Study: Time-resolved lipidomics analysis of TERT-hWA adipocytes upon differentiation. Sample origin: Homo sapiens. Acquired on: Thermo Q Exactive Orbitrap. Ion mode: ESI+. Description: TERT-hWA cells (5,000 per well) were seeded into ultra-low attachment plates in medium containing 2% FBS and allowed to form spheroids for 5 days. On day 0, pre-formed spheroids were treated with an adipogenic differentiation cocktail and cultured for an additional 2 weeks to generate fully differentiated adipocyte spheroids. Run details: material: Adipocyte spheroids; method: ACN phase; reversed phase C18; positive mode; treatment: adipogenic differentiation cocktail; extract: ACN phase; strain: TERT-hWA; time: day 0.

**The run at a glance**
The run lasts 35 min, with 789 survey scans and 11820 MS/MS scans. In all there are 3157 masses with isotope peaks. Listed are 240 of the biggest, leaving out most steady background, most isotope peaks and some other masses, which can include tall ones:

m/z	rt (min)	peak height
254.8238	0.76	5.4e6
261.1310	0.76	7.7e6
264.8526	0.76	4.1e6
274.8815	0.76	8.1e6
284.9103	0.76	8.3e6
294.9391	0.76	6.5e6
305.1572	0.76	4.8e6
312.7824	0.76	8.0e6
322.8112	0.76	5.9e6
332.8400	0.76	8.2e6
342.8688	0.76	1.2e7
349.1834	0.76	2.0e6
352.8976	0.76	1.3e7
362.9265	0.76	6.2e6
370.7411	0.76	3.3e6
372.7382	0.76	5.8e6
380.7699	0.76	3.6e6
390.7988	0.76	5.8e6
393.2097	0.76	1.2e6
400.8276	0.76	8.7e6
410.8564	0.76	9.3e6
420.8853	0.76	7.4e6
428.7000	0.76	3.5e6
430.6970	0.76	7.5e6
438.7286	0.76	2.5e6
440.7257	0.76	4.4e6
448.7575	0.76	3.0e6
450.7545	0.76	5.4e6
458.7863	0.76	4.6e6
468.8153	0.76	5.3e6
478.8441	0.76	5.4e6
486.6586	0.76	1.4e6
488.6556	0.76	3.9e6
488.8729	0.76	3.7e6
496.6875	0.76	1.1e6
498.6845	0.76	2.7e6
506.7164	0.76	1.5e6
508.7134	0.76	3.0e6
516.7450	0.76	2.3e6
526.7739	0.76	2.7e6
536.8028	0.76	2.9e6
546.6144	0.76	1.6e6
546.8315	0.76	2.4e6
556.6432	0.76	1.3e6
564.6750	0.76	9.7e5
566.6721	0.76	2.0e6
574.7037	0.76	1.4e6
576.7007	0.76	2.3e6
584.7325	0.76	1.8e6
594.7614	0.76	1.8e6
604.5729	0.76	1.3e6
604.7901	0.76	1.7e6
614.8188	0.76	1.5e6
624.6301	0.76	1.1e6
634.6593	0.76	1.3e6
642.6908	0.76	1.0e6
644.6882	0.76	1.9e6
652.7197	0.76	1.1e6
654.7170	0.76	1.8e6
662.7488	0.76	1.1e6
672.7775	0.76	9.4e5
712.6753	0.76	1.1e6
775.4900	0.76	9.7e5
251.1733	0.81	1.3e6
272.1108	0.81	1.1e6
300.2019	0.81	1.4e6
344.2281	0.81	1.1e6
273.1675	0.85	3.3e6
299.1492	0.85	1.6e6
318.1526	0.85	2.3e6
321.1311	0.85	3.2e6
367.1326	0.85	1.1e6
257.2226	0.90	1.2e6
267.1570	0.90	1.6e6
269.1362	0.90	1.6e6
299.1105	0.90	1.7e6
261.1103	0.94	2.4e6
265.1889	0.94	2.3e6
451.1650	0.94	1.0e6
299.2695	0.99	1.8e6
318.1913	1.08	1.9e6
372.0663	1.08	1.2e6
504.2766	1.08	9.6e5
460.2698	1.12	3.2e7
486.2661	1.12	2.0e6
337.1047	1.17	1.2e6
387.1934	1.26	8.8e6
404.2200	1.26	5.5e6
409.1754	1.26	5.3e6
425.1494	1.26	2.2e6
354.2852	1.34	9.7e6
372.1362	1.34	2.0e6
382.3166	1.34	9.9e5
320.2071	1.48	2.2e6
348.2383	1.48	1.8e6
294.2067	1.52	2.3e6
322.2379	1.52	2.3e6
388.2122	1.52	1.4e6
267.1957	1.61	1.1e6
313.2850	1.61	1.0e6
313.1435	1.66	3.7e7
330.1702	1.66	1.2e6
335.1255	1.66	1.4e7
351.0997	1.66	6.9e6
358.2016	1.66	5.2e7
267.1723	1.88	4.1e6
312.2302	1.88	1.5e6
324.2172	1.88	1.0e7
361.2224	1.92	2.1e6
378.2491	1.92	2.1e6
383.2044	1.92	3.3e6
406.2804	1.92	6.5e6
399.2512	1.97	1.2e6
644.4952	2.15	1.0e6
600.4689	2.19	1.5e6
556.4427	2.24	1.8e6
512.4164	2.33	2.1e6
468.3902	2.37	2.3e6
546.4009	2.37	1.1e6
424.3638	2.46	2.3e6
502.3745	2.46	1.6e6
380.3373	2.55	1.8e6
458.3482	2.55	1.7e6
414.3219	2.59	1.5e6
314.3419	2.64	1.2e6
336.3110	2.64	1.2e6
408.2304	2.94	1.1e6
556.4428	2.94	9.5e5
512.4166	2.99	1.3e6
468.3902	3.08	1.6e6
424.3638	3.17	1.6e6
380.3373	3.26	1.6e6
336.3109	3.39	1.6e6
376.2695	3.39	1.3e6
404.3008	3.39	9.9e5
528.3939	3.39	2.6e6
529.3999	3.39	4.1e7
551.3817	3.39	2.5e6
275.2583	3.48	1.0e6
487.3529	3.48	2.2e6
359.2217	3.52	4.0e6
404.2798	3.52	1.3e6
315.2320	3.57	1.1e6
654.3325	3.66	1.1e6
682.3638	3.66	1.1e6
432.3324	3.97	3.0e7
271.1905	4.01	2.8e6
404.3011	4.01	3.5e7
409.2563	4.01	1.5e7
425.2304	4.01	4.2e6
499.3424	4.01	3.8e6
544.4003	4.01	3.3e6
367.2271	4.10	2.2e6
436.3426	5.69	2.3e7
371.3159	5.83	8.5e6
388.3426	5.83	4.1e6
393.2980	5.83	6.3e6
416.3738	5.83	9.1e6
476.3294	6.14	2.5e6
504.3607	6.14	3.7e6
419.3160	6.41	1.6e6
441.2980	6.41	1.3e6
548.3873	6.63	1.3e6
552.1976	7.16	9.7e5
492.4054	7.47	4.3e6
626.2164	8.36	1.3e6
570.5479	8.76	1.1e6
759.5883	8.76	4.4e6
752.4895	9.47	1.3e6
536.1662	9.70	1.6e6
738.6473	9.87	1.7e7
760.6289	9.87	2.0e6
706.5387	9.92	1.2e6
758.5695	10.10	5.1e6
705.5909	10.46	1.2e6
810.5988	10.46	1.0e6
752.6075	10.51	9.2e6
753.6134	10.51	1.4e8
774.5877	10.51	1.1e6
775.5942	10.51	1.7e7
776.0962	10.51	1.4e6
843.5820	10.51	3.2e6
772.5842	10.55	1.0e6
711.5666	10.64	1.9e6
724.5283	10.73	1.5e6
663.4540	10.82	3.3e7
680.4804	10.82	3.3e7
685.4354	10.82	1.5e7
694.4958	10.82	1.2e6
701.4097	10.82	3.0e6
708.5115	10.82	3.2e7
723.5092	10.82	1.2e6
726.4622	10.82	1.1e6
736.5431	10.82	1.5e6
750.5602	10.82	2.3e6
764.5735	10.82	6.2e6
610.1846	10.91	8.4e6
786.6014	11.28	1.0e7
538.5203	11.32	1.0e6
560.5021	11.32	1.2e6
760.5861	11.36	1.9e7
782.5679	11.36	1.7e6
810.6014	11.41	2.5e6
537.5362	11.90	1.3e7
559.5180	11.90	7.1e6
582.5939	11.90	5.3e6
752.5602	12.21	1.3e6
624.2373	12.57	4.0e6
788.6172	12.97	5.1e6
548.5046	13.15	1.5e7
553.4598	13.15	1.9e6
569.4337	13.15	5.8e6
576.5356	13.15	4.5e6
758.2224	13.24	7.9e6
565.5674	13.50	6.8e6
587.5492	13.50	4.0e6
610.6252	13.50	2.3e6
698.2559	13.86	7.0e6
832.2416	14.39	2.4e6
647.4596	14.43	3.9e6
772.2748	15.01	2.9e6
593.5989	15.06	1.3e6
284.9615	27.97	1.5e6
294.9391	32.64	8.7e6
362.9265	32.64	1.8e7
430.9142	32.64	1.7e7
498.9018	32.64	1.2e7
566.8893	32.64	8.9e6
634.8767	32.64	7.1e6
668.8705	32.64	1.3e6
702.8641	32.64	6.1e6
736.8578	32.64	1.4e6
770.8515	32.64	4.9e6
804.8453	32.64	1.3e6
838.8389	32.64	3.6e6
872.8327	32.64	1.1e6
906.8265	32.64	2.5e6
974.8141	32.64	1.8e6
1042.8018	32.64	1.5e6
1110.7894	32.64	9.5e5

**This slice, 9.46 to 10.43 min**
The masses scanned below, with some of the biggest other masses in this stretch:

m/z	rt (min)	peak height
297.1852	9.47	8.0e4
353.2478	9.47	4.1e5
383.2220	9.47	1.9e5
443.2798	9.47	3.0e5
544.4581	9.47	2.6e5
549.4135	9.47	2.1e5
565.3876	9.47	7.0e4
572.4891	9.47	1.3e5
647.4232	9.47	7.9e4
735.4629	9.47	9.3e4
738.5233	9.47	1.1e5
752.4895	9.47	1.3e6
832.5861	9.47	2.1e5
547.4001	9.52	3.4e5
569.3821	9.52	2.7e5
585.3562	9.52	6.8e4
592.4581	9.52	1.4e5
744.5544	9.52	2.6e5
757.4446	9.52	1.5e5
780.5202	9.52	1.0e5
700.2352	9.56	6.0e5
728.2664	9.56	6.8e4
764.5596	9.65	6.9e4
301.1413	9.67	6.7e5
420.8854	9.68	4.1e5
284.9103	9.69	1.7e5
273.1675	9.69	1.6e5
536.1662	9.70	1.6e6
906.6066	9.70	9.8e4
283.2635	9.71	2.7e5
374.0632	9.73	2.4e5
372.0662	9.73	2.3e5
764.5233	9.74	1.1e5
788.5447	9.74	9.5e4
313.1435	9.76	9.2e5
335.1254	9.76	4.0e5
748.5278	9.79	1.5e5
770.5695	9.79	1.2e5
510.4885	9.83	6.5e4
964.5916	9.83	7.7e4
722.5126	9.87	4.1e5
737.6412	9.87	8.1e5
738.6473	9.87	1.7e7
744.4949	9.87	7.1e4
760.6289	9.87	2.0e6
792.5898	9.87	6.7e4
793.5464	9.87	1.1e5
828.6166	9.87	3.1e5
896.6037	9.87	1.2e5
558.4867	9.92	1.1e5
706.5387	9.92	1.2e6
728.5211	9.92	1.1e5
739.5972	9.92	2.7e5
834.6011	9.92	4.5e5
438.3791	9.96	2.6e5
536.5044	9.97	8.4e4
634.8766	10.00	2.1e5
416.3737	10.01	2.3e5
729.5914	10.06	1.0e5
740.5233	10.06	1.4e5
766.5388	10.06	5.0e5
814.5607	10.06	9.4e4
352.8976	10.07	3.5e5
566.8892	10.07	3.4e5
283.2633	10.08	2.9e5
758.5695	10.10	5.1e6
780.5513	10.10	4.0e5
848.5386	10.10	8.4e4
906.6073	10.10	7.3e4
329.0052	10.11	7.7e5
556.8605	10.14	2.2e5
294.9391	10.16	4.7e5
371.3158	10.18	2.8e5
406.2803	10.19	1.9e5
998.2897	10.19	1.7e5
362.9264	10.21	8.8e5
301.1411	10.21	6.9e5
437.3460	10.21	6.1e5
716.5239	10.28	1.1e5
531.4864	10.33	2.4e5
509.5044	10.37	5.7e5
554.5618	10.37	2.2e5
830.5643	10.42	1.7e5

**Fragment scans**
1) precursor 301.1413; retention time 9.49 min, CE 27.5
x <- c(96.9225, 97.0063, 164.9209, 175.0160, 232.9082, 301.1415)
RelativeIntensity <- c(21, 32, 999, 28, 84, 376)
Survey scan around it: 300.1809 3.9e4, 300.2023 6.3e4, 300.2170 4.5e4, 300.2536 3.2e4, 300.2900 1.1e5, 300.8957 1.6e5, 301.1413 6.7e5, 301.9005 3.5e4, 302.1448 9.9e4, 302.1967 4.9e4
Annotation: Ion formula C16H22NaO4+; adduct and structure open. This ion alone may not settle the call. Much of the strong signal is not assigned to this ion.

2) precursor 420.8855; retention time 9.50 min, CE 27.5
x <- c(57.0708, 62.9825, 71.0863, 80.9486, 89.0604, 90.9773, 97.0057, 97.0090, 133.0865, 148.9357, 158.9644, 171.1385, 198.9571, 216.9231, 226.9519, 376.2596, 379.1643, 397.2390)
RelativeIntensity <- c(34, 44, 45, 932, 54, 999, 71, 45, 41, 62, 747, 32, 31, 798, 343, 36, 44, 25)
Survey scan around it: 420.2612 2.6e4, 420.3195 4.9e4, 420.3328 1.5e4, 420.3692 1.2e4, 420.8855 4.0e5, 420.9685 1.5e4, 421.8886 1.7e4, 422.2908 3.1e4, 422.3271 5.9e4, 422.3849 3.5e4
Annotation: Reads as inorganic or metal-containing ion. Estimated probability 0.80.

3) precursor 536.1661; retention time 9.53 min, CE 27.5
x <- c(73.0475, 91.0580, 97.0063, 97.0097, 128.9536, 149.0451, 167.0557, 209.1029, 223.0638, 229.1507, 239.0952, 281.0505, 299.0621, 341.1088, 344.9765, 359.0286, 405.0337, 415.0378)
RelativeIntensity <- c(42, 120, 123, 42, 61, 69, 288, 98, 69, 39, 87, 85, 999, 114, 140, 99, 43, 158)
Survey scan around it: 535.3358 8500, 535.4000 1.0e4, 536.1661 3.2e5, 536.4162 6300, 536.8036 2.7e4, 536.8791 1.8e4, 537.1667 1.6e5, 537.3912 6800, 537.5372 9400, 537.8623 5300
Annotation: Reads as siloxane background ion. Estimated probability 0.95.

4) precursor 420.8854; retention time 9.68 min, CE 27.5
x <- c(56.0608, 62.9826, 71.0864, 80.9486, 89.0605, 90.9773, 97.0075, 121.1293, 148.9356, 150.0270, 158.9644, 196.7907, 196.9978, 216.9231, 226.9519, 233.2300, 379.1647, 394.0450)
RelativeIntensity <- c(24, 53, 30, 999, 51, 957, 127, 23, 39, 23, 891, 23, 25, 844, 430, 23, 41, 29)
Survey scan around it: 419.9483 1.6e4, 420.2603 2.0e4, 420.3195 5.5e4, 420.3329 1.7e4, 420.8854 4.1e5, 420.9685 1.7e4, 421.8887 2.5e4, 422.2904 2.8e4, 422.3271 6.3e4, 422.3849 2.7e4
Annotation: Reads as inorganic or metal-containing ion. Estimated probability 0.80.

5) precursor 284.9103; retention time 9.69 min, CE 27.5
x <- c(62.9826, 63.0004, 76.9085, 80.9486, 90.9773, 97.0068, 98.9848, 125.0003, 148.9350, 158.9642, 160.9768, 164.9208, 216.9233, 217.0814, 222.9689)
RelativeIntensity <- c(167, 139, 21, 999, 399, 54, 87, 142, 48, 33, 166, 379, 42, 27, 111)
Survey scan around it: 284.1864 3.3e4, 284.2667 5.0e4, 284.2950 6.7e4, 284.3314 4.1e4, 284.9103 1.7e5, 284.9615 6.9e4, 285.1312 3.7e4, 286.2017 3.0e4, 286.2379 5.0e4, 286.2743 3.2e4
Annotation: Reads as inorganic or metal-containing ion. Estimated probability 0.80. The spectrum may be mixed.

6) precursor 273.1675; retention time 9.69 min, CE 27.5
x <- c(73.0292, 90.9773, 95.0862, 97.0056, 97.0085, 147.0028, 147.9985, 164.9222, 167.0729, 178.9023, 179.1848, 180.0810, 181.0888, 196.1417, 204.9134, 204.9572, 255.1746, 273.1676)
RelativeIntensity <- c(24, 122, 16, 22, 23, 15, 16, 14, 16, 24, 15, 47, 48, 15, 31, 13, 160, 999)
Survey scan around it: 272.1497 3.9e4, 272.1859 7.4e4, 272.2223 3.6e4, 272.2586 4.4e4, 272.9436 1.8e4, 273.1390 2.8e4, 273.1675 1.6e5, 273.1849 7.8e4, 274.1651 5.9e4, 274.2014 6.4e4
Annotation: Ion formula C12H26NaO5+; adduct and structure open. This ion alone may not settle the call. The spectrum may be mixed.

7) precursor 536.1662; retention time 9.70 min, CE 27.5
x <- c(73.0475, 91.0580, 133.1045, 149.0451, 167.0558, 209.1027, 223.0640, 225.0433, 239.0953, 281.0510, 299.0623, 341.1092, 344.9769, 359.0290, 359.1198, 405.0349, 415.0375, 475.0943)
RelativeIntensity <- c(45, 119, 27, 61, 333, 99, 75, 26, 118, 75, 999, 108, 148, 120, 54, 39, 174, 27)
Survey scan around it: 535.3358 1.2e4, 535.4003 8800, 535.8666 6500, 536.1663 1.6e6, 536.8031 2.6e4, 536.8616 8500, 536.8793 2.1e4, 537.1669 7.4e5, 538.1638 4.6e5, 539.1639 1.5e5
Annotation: Reads as siloxane background ion. Estimated probability 0.95.

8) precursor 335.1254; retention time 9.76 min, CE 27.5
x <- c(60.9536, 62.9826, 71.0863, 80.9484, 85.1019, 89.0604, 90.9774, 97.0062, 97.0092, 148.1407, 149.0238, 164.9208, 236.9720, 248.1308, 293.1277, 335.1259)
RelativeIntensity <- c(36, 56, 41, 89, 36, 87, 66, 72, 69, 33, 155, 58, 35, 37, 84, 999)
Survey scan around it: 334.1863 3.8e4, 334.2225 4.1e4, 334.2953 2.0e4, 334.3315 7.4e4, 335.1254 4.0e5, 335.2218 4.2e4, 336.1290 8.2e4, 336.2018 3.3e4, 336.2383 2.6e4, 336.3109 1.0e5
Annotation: Probably not a sample metabolite as such: calcium adduct ion, CaC12H25NO7+. Estimated probability 0.55.

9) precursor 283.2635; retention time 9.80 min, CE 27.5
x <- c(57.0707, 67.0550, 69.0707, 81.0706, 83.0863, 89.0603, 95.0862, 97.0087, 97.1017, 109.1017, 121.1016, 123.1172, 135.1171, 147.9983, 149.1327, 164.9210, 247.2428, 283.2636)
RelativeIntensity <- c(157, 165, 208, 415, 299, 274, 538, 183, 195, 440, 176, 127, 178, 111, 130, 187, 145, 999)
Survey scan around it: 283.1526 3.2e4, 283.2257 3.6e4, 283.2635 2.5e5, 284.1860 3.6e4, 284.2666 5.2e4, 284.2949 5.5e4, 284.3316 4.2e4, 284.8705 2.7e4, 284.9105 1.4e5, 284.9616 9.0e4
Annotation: C18H35O2+; most likely C18H34O2 as [M+H]+. No structure assigned. Estimated probability 0.79.
Annotated peaks: m/z 283.2636 precursor; m/z 247.2428 C18H31+; m/z 149.1327 C11H17+; m/z 135.1171 C10H15+; m/z 123.1172 C9H15+; m/z 121.1016 C9H13+; m/z 109.1017 C8H13+; m/z 97.1017 C7H13+; m/z 95.0862 C7H11+; m/z 83.0863 C6H11+; m/z 81.0706 C6H9+; m/z 69.0707 C5H9+; m/z 67.0550 C5H7+; m/z 57.0707 C4H9+

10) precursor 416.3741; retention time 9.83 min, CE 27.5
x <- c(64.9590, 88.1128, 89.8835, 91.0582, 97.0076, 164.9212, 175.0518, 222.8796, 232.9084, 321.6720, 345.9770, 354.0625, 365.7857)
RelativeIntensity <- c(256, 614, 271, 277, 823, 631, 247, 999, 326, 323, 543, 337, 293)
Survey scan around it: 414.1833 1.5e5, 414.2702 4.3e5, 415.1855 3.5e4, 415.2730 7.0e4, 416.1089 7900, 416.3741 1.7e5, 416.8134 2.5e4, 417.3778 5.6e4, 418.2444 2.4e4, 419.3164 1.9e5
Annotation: Best ion formula, uncertain: C24H50NO4+. Much of the strong signal is not assigned to this ion.

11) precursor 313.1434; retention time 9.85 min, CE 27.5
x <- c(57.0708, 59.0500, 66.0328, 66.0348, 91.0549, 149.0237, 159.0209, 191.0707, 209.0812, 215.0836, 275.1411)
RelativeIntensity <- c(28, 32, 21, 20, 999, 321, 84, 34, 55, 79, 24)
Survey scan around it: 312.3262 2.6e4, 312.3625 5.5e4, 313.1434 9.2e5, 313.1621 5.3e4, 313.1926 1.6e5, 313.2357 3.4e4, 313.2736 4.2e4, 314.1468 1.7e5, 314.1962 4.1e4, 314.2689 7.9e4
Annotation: Likely Benzyl butyl phthalate, CCCCOC(=O)c1ccccc1C(=O)OCc1ccccc1 or a close isomer (C19H20O4, [M+H]+). Estimated probability 0.83. Class: Benzene and substituted derivatives.
Annotated peaks: m/z 209.0812 C11H13O4+; m/z 149.0237 C8H5O3+; m/z 91.0549 C7H7+

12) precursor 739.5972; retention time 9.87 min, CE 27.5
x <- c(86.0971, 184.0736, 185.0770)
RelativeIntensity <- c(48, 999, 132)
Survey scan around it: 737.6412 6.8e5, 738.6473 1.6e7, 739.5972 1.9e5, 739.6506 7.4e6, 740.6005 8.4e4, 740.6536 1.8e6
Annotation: Formula candidates: C39H84N2O8P+ 0.38. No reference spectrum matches. The spectrum may be mixed.

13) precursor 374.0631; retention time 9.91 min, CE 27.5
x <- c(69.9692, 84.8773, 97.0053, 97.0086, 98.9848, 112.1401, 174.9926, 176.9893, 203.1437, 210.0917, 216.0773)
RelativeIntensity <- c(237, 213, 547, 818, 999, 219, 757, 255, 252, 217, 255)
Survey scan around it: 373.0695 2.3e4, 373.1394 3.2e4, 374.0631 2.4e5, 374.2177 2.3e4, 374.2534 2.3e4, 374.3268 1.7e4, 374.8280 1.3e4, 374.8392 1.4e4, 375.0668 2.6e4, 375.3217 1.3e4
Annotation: Reads as inorganic or metal-containing ion. This scan alone may not settle the call. Estimated probability 0.78.

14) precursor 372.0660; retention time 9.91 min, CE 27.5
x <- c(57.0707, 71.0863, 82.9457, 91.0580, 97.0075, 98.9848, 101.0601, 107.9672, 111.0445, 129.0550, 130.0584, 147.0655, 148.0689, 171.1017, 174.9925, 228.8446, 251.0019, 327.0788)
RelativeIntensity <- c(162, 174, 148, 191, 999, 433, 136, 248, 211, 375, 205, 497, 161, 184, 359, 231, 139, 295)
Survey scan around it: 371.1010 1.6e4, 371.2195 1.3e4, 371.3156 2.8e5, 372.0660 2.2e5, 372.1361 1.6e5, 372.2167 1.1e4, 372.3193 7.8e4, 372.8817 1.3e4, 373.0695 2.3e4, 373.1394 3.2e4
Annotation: By mass alone: 171.1017 C9H15O3+, 147.0655 C6H11O4+, 129.0550 C6H9O3+, 111.0445 C6H7O2+, 101.0601 C5H9O2+. Formula candidates: C15H19NO6PS+ 0.16. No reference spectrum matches. The spectrum may be mixed.

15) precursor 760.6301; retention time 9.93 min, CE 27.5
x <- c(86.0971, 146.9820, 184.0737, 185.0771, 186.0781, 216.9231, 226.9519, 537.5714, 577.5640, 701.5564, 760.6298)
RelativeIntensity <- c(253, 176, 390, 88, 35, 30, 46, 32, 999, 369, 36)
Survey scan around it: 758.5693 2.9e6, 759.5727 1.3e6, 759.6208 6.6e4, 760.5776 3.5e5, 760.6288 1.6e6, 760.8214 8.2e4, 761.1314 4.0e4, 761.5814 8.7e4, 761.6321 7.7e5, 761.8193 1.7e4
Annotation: Mass differences fit C3H9N to 701.5564. By mass alone: 86.0971 C5H12N+. Formula: undetermined. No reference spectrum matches.

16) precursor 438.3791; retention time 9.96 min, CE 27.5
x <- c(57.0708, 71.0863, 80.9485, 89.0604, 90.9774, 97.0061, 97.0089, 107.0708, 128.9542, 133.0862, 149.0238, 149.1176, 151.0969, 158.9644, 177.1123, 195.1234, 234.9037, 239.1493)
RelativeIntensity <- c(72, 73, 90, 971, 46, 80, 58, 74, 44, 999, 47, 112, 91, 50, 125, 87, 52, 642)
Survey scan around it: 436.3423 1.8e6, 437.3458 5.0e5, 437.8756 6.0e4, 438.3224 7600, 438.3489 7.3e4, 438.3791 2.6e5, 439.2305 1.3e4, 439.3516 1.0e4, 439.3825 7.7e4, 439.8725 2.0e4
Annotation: C23H52NO6+; most likely C23H48O6 as [M+NH4]+. No structure assigned. Estimated probability 0.87. Class: Organooxygen compounds.
Annotated peaks: m/z 239.1493 C10H23O6+; m/z 195.1234 C8H19O5+; m/z 151.0969 C6H15O4+; m/z 149.1176 C7H17O3+; m/z 107.0708 C4H11O3+; m/z 71.0863 C5H11+; m/z 57.0708 C4H9+
Ranked candidates for C23H48O6 [M+NH4]+: 2-[2-[2-[2-(2-tridecoxyethoxy)ethoxy]ethoxy]ethoxy]ethanol, CCCCCCCCCCCCCOCCOCCOCCOCCOCCO, p=0.13; CCCCCCCCCCCC(C)OCCOCCOCCOCCOCCO (in silico), p=0.08; CCCCCCCC(CCCCC)OCCOCCOCCOCCOCCO, p=0.03; none of these, p=0.76

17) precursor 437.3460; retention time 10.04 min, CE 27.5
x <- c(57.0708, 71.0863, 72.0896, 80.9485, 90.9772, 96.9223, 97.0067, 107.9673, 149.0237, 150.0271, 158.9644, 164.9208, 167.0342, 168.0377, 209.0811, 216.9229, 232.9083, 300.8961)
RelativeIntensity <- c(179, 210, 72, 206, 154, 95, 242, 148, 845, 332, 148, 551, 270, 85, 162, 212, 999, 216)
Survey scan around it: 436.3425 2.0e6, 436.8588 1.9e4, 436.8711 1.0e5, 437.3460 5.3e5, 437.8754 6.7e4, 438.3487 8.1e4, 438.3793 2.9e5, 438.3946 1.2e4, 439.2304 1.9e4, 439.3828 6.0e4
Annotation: Ion formula C26H46NO4+; adduct and structure open. The selected precursor is its M+1 isotope peak.

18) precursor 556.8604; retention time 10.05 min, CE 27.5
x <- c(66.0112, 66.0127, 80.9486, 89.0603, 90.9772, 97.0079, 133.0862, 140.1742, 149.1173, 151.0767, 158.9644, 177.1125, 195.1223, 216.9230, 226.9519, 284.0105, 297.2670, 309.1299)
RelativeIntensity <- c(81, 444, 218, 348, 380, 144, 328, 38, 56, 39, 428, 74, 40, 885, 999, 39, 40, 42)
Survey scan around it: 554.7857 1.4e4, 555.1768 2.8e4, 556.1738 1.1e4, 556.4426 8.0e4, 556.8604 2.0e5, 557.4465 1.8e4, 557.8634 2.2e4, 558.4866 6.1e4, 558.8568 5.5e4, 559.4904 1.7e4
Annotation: Reads as inorganic or metal-containing ion. Estimated probability 0.80.

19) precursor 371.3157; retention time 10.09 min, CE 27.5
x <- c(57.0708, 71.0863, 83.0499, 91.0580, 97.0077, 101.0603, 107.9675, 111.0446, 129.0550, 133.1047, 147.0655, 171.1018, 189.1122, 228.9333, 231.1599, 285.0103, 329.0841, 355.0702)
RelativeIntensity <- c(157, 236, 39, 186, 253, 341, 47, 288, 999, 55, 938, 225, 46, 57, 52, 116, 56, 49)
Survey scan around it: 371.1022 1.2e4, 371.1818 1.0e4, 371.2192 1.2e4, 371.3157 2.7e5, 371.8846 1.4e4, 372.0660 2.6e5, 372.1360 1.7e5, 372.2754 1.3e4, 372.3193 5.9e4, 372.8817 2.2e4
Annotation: Likely Di(2-ethylhexyl) adipate, CCCCC(CC)COC(=O)CCCCC(=O)OCC(CC)CCCC (C22H42O4, [M+H]+). Estimated probability 0.85. Class: Fatty Acyls.
Annotated peaks: m/z 231.1599 C12H23O4+; m/z 189.1122 C9H17O4+; m/z 171.1018 C9H15O3+; m/z 147.0655 C6H11O4+; m/z 129.0550 C6H9O3+; m/z 111.0446 C6H7O2+; m/z 101.0603 C5H9O2+; m/z 71.0863 C5H11+; m/z 57.0708 C4H9+ (*CCCC)
Ranked candidates for C22H42O4 [M+H]+: Di(2-ethylhexyl) adipate, CCCCC(CC)COC(=O)CCCCC(=O)OCC(CC)CCCC, p=0.85; none of these, p=0.15

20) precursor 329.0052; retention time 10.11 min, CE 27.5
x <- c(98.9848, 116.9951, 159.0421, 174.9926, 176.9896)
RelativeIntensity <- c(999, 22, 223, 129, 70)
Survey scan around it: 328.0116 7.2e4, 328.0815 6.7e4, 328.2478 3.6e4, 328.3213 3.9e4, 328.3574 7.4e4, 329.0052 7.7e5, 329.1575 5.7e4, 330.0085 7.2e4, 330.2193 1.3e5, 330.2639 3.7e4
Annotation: Best ion formula, uncertain: C9H19Cl3O4P+. The selected precursor is its M+2 isotope peak.

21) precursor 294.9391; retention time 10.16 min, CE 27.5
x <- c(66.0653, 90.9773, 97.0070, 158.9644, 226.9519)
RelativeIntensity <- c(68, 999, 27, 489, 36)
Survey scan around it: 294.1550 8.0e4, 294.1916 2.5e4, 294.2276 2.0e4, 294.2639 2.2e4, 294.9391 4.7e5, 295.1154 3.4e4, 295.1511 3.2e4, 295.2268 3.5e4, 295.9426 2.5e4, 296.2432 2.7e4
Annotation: Reads as salt cluster ion. Estimated probability 0.80.

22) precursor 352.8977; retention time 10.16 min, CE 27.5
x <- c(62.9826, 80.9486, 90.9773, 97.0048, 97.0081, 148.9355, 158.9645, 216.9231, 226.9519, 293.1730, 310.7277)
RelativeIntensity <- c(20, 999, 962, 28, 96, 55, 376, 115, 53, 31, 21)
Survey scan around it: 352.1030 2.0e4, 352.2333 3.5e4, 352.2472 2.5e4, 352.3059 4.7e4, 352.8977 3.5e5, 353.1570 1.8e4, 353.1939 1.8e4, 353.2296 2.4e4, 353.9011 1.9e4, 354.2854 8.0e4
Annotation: Reads as inorganic or metal-containing ion. Estimated probability 0.80.

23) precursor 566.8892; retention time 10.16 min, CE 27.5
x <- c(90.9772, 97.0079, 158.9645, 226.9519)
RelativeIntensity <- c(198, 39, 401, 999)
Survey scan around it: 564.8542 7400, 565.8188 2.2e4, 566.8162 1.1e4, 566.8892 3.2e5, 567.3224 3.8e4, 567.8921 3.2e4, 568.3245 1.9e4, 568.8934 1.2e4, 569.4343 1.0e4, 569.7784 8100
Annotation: Reads as salt cluster ion. Estimated probability 0.80.

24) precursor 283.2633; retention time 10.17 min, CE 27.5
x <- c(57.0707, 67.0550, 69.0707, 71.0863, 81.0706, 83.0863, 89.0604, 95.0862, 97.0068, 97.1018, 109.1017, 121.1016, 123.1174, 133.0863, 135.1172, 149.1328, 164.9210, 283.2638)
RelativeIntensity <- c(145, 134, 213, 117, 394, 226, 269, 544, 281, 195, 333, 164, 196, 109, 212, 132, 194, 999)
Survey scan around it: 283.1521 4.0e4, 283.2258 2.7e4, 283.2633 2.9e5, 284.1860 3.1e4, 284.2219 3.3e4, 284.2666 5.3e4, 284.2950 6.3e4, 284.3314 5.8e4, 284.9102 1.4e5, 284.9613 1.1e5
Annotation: C18H35O2+; most likely C18H34O2 as [M+H]+. No structure assigned. Estimated probability 0.79.
Annotated peaks: m/z 283.2638 precursor; m/z 149.1328 C11H17+; m/z 135.1172 C10H15+; m/z 123.1174 C9H15+; m/z 121.1016 C9H13+; m/z 109.1017 C8H13+; m/z 97.1018 C7H13+; m/z 95.0862 C7H11+; m/z 83.0863 C6H11+; m/z 81.0706 C6H9+; m/z 71.0863 C5H11+; m/z 69.0707 C5H9+; m/z 67.0550 C5H7+; m/z 57.0707 C4H9+

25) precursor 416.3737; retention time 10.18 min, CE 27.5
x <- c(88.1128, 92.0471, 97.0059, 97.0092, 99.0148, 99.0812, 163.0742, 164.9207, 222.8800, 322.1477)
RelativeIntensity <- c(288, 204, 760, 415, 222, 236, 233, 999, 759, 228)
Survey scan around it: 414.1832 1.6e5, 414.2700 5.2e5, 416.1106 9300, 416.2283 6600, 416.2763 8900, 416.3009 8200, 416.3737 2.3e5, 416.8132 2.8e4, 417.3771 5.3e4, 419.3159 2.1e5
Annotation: Best ion formula, uncertain: C24H50NO4+. Much of the strong signal is not assigned to this ion.

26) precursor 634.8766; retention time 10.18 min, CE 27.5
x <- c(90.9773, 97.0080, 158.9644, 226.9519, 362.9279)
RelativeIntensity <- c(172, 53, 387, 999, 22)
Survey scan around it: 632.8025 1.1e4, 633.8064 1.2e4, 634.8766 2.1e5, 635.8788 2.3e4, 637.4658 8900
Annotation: Reads as salt cluster ion. Estimated probability 0.80.

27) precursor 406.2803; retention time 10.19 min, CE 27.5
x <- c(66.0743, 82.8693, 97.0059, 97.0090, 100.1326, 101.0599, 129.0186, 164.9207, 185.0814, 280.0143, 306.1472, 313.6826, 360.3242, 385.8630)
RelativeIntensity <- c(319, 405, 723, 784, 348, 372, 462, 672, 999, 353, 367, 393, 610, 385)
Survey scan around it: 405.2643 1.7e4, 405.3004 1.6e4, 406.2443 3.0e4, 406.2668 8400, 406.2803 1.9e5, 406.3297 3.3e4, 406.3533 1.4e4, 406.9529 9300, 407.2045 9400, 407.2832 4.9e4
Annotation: Best ion formula, uncertain: C20H40NO7+. The call may need more than this one scan. Much of the strong signal is not assigned to this ion.

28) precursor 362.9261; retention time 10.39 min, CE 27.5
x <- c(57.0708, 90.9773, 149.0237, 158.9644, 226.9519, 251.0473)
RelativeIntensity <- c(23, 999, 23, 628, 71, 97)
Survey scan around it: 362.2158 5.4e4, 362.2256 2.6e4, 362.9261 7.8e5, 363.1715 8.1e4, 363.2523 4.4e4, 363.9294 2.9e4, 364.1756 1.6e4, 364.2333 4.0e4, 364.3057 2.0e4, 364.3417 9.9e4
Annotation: Reads as salt cluster ion. Estimated probability 0.94.

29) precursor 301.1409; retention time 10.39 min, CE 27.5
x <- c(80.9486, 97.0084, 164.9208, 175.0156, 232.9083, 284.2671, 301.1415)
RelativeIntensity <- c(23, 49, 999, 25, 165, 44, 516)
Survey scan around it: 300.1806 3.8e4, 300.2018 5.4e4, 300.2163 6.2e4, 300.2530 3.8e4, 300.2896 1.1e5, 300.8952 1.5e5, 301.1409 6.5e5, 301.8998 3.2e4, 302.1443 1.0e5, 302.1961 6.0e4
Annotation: Ion formula C16H22NaO4+; adduct and structure open. This ion alone may not settle the call. Much of the strong signal is not assigned to this ion.

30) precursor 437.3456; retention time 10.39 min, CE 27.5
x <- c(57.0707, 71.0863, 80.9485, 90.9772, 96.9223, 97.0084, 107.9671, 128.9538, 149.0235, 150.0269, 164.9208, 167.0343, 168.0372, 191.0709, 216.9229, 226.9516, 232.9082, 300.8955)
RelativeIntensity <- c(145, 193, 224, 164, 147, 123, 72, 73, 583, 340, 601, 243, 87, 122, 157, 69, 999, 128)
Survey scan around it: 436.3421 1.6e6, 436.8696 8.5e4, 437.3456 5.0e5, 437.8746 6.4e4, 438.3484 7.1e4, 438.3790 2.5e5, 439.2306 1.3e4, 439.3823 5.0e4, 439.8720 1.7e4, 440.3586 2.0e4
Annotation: Ion formula C26H46NO4+; adduct and structure open. The selected precursor is its M+1 isotope peak.

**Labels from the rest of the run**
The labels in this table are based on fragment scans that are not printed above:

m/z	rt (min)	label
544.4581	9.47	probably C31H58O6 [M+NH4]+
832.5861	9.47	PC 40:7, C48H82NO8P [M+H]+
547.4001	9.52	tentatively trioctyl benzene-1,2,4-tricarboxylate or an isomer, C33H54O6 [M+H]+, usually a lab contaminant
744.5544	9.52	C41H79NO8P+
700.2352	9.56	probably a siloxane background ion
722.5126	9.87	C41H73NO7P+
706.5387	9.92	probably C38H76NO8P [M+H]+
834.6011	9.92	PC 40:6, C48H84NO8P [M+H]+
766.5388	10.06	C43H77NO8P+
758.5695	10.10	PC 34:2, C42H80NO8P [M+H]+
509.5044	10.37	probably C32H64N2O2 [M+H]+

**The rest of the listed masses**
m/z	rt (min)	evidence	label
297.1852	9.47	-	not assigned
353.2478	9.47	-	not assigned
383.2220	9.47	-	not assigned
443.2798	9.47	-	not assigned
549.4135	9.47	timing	probably [M+Na]+ of the molecule that gives 544.4581 (C31H58O6)
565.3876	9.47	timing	probably [M+K]+ of the molecule that gives 544.4581 (C31H58O6)
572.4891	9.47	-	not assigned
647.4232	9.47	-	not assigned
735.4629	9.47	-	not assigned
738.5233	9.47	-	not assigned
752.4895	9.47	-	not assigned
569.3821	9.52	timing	probably [M+Na]+ of the molecule that gives 547.4001 (tentatively trioctyl benzene-1,2,4-tricarboxylate or an isomer), usually a lab contaminant
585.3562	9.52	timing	probably [M+K]+ of the molecule that gives 547.4001 (tentatively trioctyl benzene-1,2,4-tricarboxylate or an isomer), usually a lab contaminant
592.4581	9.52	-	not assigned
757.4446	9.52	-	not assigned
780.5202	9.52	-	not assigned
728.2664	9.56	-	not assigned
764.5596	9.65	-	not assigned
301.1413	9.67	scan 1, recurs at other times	probably C16H22NaO4+ (the spectrum may be mixed) (perhaps background, or a peak's tail)
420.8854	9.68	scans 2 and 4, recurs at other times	probably an inorganic or metal-containing ion (perhaps background, or a peak's tail)
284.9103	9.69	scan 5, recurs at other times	probably an inorganic or metal-containing ion (perhaps background, or a peak's tail)
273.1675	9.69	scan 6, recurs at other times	probably C12H26NaO5+ (the spectrum may be mixed) (perhaps background, or a peak's tail)
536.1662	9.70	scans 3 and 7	probably a siloxane background ion
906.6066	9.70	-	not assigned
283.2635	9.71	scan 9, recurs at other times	probably C18H34O2 [M+H]+ (perhaps background, or a peak's tail)
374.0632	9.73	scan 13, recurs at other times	probably an inorganic or metal-containing ion (perhaps background, or a peak's tail)
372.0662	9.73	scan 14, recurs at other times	not assigned (perhaps background, or a peak's tail)
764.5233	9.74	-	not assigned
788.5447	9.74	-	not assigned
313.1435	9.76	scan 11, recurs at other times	likely Benzyl butyl phthalate or an isomer, C19H20O4 [M+H]+, usually a lab contaminant (perhaps background, or a peak's tail)
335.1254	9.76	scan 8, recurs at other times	probably a calcium adduct ion (perhaps background, or a peak's tail)
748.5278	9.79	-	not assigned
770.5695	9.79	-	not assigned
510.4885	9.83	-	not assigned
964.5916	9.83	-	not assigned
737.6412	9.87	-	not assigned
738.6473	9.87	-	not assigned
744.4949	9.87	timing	probably [M+K]+ of the molecule that gives 706.5387 (C38H76NO8P)
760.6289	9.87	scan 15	not assigned
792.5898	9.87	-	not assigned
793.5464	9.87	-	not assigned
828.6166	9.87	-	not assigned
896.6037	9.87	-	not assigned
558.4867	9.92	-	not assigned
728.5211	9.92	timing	probably [M+Na]+ of the molecule that gives 706.5387 (C38H76NO8P)
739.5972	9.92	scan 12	not assigned
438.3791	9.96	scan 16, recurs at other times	probably C23H48O6 [M+NH4]+ (perhaps background, or a peak's tail)
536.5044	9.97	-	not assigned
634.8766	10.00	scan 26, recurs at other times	probably a salt cluster ion (perhaps background, or a peak's tail)
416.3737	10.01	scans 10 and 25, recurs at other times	tentatively C24H50NO4+ (the spectrum may be mixed) (perhaps background, or a peak's tail)
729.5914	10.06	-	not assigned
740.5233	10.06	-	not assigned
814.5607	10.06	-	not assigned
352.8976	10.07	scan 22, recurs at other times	probably an inorganic or metal-containing ion (perhaps background, or a peak's tail)
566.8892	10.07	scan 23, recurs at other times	probably a salt cluster ion (perhaps background, or a peak's tail)
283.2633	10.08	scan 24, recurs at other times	probably C18H34O2 [M+H]+ (perhaps background, or a peak's tail)
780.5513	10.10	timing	probably [M+Na]+ of the molecule that gives 758.5695 (PC 34:2)
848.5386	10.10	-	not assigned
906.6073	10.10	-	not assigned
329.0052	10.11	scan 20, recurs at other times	perhaps an isotope peak of C9H19Cl3O4P+ (perhaps background, or a peak's tail)
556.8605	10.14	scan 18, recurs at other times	probably an inorganic or metal-containing ion (perhaps background, or a peak's tail)
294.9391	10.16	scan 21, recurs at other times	probably a salt cluster ion (perhaps background, or a peak's tail)
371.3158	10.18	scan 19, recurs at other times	likely Di(2-ethylhexyl) adipate, C22H42O4 [M+H]+, usually a lab contaminant (perhaps background, or a peak's tail)
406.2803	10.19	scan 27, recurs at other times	tentatively C20H40NO7+ (the spectrum may be mixed) (perhaps background, or a peak's tail)
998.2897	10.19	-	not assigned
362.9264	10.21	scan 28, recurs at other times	probably a salt cluster ion (perhaps background, or a peak's tail)
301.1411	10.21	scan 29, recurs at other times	probably C16H22NaO4+ (the spectrum may be mixed) (perhaps background, or a peak's tail)
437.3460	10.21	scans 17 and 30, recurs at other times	perhaps an isotope peak of C26H46NO4+ (perhaps background, or a peak's tail)
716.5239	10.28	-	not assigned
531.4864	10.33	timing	probably [M+Na]+ of the molecule that gives 509.5044 (C32H64N2O2)
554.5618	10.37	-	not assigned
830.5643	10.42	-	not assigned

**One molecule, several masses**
- At 9.47 min, 3 masses probably come from one molecule, C31H58O6: 544.4581 [M+NH4]+, 549.4135 [M+Na]+ and 565.3876 [M+K]+.
- At 9.52 min, 3 masses probably come from one molecule, tentatively trioctyl benzene-1,2,4-tricarboxylate or an isomer (C33H54O6), usually a lab contaminant: 547.4001 [M+H]+, 569.3821 [M+Na]+ and 585.3562 [M+K]+.
- At 9.92 min, 3 masses probably come from one molecule, C38H76NO8P: 706.5387 [M+H]+, 728.5211 [M+Na]+ and 744.4949 [M+K]+.
- At 10.10 min, 2 masses probably come from one molecule, PC 34:2 (C42H80NO8P): 758.5695 [M+H]+ and 780.5513 [M+Na]+.
- At 10.37 min, 2 masses probably come from one molecule, C32H64N2O2: 509.5044 [M+H]+ and 531.4864 [M+Na]+.